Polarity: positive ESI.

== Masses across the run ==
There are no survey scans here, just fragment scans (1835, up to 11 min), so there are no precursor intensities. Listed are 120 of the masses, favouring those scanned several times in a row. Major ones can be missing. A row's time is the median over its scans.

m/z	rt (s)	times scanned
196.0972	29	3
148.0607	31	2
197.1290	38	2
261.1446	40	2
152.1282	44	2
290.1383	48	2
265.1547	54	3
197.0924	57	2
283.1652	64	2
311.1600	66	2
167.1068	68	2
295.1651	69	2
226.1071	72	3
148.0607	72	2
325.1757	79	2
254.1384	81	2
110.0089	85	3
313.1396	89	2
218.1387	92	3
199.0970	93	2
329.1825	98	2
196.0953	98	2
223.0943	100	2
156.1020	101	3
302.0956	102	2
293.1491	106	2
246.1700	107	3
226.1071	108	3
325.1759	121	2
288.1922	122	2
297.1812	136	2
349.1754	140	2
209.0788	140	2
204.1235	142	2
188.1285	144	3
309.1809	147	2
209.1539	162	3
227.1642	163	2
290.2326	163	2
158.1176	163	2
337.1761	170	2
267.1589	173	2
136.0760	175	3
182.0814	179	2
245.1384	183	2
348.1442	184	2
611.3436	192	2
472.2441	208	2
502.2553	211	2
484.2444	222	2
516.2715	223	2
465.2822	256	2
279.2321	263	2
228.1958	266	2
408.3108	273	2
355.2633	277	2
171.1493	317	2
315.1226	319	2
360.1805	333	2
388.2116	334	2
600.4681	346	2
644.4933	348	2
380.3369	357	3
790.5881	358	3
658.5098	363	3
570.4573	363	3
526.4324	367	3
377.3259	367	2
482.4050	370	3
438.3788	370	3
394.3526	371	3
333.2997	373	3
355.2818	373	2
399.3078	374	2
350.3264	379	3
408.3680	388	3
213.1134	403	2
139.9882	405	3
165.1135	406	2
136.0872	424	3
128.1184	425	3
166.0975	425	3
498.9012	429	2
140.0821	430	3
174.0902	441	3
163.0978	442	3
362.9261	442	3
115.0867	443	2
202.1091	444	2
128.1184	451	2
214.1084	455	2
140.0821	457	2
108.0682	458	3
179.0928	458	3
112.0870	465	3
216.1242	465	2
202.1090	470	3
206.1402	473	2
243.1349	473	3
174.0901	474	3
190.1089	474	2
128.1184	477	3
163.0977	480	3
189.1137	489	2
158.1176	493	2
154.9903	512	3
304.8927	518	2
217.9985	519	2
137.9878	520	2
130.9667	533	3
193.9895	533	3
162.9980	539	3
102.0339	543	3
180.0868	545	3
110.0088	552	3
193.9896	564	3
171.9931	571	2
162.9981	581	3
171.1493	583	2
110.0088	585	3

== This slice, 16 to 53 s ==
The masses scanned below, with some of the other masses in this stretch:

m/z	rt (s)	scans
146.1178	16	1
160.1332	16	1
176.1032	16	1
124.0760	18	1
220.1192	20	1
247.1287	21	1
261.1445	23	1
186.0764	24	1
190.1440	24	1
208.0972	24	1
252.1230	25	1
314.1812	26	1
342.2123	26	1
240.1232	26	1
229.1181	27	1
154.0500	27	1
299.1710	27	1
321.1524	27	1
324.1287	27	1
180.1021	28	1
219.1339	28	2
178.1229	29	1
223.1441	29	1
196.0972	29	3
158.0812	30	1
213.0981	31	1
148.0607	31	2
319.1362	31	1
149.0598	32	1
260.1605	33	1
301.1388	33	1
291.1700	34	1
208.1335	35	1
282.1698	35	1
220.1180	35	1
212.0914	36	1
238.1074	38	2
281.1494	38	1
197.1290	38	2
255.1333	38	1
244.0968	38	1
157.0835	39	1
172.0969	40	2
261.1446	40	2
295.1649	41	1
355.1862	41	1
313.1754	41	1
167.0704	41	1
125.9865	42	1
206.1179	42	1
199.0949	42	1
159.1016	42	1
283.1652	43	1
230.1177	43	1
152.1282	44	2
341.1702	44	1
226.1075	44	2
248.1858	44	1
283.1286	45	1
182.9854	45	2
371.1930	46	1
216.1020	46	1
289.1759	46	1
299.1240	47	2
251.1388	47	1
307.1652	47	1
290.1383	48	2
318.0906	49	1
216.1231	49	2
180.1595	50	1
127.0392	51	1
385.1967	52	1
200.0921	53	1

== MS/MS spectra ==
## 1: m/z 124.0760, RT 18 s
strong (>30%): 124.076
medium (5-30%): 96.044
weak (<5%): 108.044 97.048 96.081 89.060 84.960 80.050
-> Peaks explained: 108.044 C6H6NO+, 96.081 C6H10N+, 96.044 C5H6NO+, 80.050 C5H6N+. Composition C7H10NO+; not identified further. Confidence 1.00.

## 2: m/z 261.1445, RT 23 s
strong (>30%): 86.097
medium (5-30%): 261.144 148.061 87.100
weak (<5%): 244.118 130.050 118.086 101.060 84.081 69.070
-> Marker ions: 86.097 leucine/isoleucine immonium. [M+H]+, C11H20N2O5, CC(C)CC(N)C(=O)NC(CCC(=O)O)C(=O)O, Leu-Glu [level 2] Ambiguous: Isoleucylglutamate (CCC(C)C(N)C(=O)NC(CCC(=O)O)C(=O)O) fits too.

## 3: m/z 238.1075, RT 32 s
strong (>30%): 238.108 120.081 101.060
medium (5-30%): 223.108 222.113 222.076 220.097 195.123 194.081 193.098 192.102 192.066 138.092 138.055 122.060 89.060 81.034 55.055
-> Peaks explained: 220.097 C12H14NO3+, 192.102 C11H14NO2+, 192.066 C10H10NO3+, 138.092 C8H12NO+, 120.081 C8H10N+, 101.060 C5H9O2+. Ion C12H16NO4+, likely [M+H]+ of C12H15NO4; structure open. Confidence 0.73.

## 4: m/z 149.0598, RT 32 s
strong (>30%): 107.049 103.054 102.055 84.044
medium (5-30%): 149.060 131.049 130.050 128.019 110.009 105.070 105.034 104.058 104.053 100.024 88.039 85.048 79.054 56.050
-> Assigned product ions: 107.049 C7H7O+, 105.034 C7H5O+, 103.054 C8H7+, 79.054 C6H7+. Ion C9H9O2+, likely [M+H]+ of C9H8O2; structure open. Much of the strong signal is not assigned to this ion.

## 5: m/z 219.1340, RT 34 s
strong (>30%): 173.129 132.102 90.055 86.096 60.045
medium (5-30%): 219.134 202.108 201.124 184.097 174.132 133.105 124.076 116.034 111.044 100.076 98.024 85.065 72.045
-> The precursor loses C3H5NO2 (a serine residue) to 132.102. Formula C9H18N2O4, ion [M+H]+. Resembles Serylleucine (CC(C)CC(NC(=O)C(N)CO)C(=O)O) but not peak for peak; possibly an isomer.

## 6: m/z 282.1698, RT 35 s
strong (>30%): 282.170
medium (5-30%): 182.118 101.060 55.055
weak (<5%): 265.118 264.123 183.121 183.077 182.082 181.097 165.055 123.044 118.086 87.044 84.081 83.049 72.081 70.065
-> Best ion formula, uncertain: C15H24NO4+. This spectrum alone may not be enough to confirm it. Confidence 0.68.

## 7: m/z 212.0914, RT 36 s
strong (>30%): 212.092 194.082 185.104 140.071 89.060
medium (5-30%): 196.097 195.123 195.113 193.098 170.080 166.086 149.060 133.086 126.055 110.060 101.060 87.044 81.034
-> Fragment formulas: 194.082 C10H12NO3+, 166.086 C9H12NO2+, 149.060 C9H9O2+, 140.071 C7H10NO2+, 126.055 C6H8NO2+, 89.060 C4H9O2+. Best ion formula, uncertain: C10H14NO4+. Confidence 0.81.
Candidates for C10H13NO4 [M+H]+, with the chance of each:
Farinomalein, CC(C)C1=CC(=O)N(CCC(=O)O)C1=O 16%
something else 84%

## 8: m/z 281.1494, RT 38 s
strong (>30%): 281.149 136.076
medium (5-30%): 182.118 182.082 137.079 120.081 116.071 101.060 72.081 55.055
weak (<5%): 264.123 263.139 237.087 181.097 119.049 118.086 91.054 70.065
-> Assigned product ions: 136.076 C8H10NO+, 72.081 C4H10N+. Tentatively Val-Tyr, CC(C)C(N)C(=O)NC(Cc1ccc(O)cc1)C(=O)O or a related isomer (C14H20N2O4, [M+H]+). Confidence 0.66. Class: Carboxylic acids and derivatives.
Candidates for C14H20N2O4 [M+H]+, with the chance of each:
Val-Tyr, CC(C)C(N)C(=O)NC(Cc1ccc(O)cc1)C(=O)O 21%
Tyrosyl-Valine, CC(C)C(NC(=O)C(N)Cc1ccc(O)cc1)C(=O)O 5%
something else 74%

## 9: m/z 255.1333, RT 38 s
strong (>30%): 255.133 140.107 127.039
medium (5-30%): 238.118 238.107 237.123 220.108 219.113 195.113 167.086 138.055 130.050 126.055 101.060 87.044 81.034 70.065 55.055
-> Elutes with scan 3, and together they fit one molecule, C12H15NO4, as [M+H]+ there and [M+NH4]+ here. So this ion is probably C12H19N2O4+.

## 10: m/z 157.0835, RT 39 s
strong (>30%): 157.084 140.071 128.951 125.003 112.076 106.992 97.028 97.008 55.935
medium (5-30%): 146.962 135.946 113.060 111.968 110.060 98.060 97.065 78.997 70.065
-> Small ions: 113.060 C6H9O2+, 112.076 C6H10NO+, 110.060 C6H8NO+, 98.060 C5H8NO+, 97.028 C5H5O2+.

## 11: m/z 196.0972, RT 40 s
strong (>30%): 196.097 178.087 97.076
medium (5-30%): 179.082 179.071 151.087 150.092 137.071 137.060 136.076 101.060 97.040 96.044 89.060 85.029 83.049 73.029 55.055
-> Fragments: 178.087 C10H12NO2+, 136.076 C8H10NO+, 101.060 C5H9O2+, 96.044 C5H6NO+. Best ion formula, uncertain: C10H14NO3+. Confidence 0.59.

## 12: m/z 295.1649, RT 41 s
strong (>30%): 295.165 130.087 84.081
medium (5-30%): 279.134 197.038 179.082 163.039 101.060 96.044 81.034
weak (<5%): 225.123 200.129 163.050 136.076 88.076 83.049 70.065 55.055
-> Composition C15H23N2O4+; not identified further. This scan alone may not settle the call. Confidence 0.91.
Candidates for C15H23N2O4 [M]+, with the chance of each:
CC(C)C(NC(=O)CCCC[n+]1cccc(O)c1)C(=O)O (in silico) 11%
something else 89%

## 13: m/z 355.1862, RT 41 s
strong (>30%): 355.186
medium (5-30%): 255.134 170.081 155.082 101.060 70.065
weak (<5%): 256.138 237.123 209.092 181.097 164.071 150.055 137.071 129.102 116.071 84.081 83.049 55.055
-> Best ion formula, uncertain: C17H27N2O6+. This scan alone may not settle the call. Confidence 0.78.

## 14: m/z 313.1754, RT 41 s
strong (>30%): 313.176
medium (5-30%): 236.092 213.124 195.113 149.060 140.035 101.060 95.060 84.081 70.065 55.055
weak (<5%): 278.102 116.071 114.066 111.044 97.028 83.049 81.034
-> Best ion formula, uncertain: C15H25N2O5+. This scan alone may not settle the call. Confidence 0.75.

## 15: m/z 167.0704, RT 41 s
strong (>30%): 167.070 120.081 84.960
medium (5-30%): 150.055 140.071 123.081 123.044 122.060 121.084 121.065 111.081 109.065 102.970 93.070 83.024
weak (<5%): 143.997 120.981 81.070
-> Small ions: 123.081 C8H11O+, 122.060 C7H8NO+, 121.065 C8H9O+, 111.081 C7H11O+, 109.065 C7H9O+.

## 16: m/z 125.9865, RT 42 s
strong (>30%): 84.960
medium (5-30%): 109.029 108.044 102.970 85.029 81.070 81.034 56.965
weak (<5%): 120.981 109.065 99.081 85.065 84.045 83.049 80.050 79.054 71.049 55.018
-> Probably not a sample metabolite as such: calcium adduct ion, CaC3H4NO2+. Confidence 0.65.

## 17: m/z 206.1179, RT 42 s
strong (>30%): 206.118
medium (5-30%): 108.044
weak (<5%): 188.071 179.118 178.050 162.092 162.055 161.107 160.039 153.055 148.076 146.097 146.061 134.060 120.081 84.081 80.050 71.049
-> Fragments: 162.092 C10H12NO+, 108.044 C6H6NO+, 80.050 C5H6N+. Best ion formula, uncertain: C12H16NO2+. Confidence 0.56.

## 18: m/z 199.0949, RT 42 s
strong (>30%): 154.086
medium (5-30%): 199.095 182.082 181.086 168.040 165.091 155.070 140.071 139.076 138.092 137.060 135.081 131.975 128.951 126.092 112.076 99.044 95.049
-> Small ions: 155.070 C8H11O3+, 154.086 C8H12NO2+, 140.071 C7H10NO2+, 135.081 C9H11O+, 126.092 C7H12NO+.

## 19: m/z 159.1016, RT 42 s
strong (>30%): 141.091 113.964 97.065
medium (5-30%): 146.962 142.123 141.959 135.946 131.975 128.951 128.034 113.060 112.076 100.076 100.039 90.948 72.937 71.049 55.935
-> Assigned product ions: 141.091 C8H13O2+, 97.065 C6H9O+. Ion C8H15O3+, likely [M+H]+ of C8H14O3; structure open. Much of the strong signal is not assigned to this ion.

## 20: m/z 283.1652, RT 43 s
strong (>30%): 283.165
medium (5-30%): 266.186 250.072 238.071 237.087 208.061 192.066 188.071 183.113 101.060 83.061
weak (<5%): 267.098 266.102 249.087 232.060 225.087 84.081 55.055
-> Best ion formula, uncertain: C14H23N2O4+. This scan alone may not settle the call. Confidence 0.84.

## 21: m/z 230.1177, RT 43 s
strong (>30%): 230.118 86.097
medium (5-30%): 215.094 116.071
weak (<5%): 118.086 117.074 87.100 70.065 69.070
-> Fragments: 116.071 C5H10NO2+, 70.065 C4H8N+, 69.070 C5H9+. Composition C14H16NO2+; not identified further.

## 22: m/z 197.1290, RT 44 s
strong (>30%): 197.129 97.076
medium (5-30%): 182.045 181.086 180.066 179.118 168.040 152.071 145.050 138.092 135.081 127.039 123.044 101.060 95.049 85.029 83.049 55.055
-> Losses from the precursor: H2O to 179.118, C2H7N to 152.071. Small ions: 152.071 C8H10NO2+, 138.092 C8H12NO+, 101.060 C5H9O2+, 97.076 C5H9N2+, 85.029 C4H5O2+.

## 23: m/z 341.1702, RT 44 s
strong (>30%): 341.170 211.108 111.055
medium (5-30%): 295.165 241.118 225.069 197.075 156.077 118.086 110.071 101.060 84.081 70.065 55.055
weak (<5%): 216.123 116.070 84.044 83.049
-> Ranked ion formulas (unconfirmed): C16H25N2O6+, score 0.57. Top candidate: [M+H]+ of C16H24N2O6. Under C16H25N2O6+: assigned product ions: 295.165 C15H23N2O4+, 211.108 C10H15N2O3+, 111.055 C5H7N2O+, 101.060 C5H9O2+, 70.065 C4H8N+, 55.055 C4H7+. Losses from the precursor: CH2O2 to 295.165.

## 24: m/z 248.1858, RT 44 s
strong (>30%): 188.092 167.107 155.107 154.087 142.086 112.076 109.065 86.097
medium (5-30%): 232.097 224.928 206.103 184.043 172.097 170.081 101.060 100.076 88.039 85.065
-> Composition C12H26NO4+; not identified further. This scan alone may not settle the call.

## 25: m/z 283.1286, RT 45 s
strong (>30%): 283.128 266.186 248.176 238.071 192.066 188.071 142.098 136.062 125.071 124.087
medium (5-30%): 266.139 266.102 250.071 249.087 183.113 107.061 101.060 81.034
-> Composition C13H19N2O5+; not identified further. This scan alone may not settle the call. Confidence 0.92.

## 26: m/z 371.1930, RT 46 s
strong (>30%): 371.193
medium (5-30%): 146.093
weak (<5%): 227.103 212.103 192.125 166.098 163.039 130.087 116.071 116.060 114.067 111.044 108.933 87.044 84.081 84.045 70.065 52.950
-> Ranked ion formulas (unconfirmed): C16H27N4O6+, score 0.41. Small ions: 146.093 C5H12N3O2+, 116.071 C5H10NO2+, 111.044 C6H7O2+, 84.081 C5H10N+, 70.065 C4H8N+. Possible markers: 84.081 (lysine or pipecolate immonium), 70.065 (proline immonium).

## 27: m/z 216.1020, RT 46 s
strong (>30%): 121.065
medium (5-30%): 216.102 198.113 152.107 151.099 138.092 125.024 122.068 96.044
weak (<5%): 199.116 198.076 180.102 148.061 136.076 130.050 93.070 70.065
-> Assigned ions: 121.065 C8H9O+, 96.044 C5H6NO+. Best ion formula, uncertain: C13H14NO2+. Confidence 0.88.

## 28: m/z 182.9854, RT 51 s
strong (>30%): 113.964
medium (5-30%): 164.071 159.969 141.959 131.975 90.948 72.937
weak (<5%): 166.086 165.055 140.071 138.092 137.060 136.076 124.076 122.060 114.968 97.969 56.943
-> Reads as inorganic or metal-containing ion. Confidence 0.80.

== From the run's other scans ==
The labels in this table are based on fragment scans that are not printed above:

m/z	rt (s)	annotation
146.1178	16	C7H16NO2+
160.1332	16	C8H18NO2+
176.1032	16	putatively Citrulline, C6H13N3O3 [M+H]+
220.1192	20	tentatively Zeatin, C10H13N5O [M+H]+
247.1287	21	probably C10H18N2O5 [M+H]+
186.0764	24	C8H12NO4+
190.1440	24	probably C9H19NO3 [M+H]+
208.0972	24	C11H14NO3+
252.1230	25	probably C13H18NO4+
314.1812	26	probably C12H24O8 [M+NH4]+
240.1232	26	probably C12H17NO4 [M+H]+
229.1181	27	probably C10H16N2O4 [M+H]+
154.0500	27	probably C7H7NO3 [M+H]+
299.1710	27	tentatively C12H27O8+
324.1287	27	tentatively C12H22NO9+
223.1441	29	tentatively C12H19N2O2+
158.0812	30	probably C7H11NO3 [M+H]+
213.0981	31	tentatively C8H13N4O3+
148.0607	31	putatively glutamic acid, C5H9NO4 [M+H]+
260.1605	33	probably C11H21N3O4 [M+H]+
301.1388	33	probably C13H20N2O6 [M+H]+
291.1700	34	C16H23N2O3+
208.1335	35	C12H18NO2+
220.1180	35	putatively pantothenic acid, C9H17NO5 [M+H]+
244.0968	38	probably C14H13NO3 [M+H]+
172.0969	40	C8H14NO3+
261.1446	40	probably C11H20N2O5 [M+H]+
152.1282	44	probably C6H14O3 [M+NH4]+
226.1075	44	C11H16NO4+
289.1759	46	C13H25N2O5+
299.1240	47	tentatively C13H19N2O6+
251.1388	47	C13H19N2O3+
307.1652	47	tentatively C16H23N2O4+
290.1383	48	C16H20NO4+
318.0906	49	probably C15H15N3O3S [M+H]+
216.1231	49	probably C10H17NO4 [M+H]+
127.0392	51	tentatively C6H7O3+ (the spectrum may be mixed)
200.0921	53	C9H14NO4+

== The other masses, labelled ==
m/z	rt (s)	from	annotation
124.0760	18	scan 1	C7H10NO+
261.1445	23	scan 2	putatively Leu-Glu or an isomer, C11H20N2O5 [M+H]+
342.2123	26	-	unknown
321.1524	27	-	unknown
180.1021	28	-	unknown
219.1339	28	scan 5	tentatively Serylleucine or an isomer, C9H18N2O4 [M+H]+
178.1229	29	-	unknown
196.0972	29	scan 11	tentatively C10H14NO3+
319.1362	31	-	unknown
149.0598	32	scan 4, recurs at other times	probably C9H8O2 [M+H]+ (the spectrum may be mixed) (perhaps background, or a peak's tail)
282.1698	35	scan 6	tentatively C15H24NO4+
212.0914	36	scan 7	tentatively C10H14NO4+
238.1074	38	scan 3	probably C12H15NO4 [M+H]+
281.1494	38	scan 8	tentatively Val-Tyr or an isomer, C14H20N2O4 [M+H]+
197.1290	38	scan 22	unknown
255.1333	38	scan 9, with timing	probably [M+NH4]+ of the molecule that gives 238.1074 (C12H15NO4)
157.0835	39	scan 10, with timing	probably [M+Na]+ of the molecule that gives 152.1282 (C6H14O3)
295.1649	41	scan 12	probably C15H23N2O4+
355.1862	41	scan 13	tentatively C17H27N2O6+
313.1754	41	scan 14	tentatively C15H25N2O5+
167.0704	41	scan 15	unknown
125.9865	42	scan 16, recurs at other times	probably a calcium adduct ion (perhaps background, or a peak's tail)
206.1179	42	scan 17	tentatively C12H16NO2+
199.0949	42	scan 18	unknown
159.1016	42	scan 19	probably C8H14O3 [M+H]+ (the spectrum may be mixed)
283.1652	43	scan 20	tentatively C14H23N2O4+
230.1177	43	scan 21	probably C14H16NO2+
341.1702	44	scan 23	unknown
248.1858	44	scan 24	probably C12H26NO4+
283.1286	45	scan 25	probably C13H19N2O5+
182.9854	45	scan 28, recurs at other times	probably an inorganic or metal-containing ion (perhaps background, or a peak's tail)
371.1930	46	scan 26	unknown
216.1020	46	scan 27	tentatively C13H14NO2+
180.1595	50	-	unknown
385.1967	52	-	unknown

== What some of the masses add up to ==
- At 38 s, 2 masses probably come from one molecule, C12H15NO4: 238.1074 [M+H]+ and 255.1333 [M+NH4]+.
- At 44 s, 2 masses probably come from one molecule, C6H14O3: 152.1282 [M+NH4]+ and 157.0835 [M+Na]+.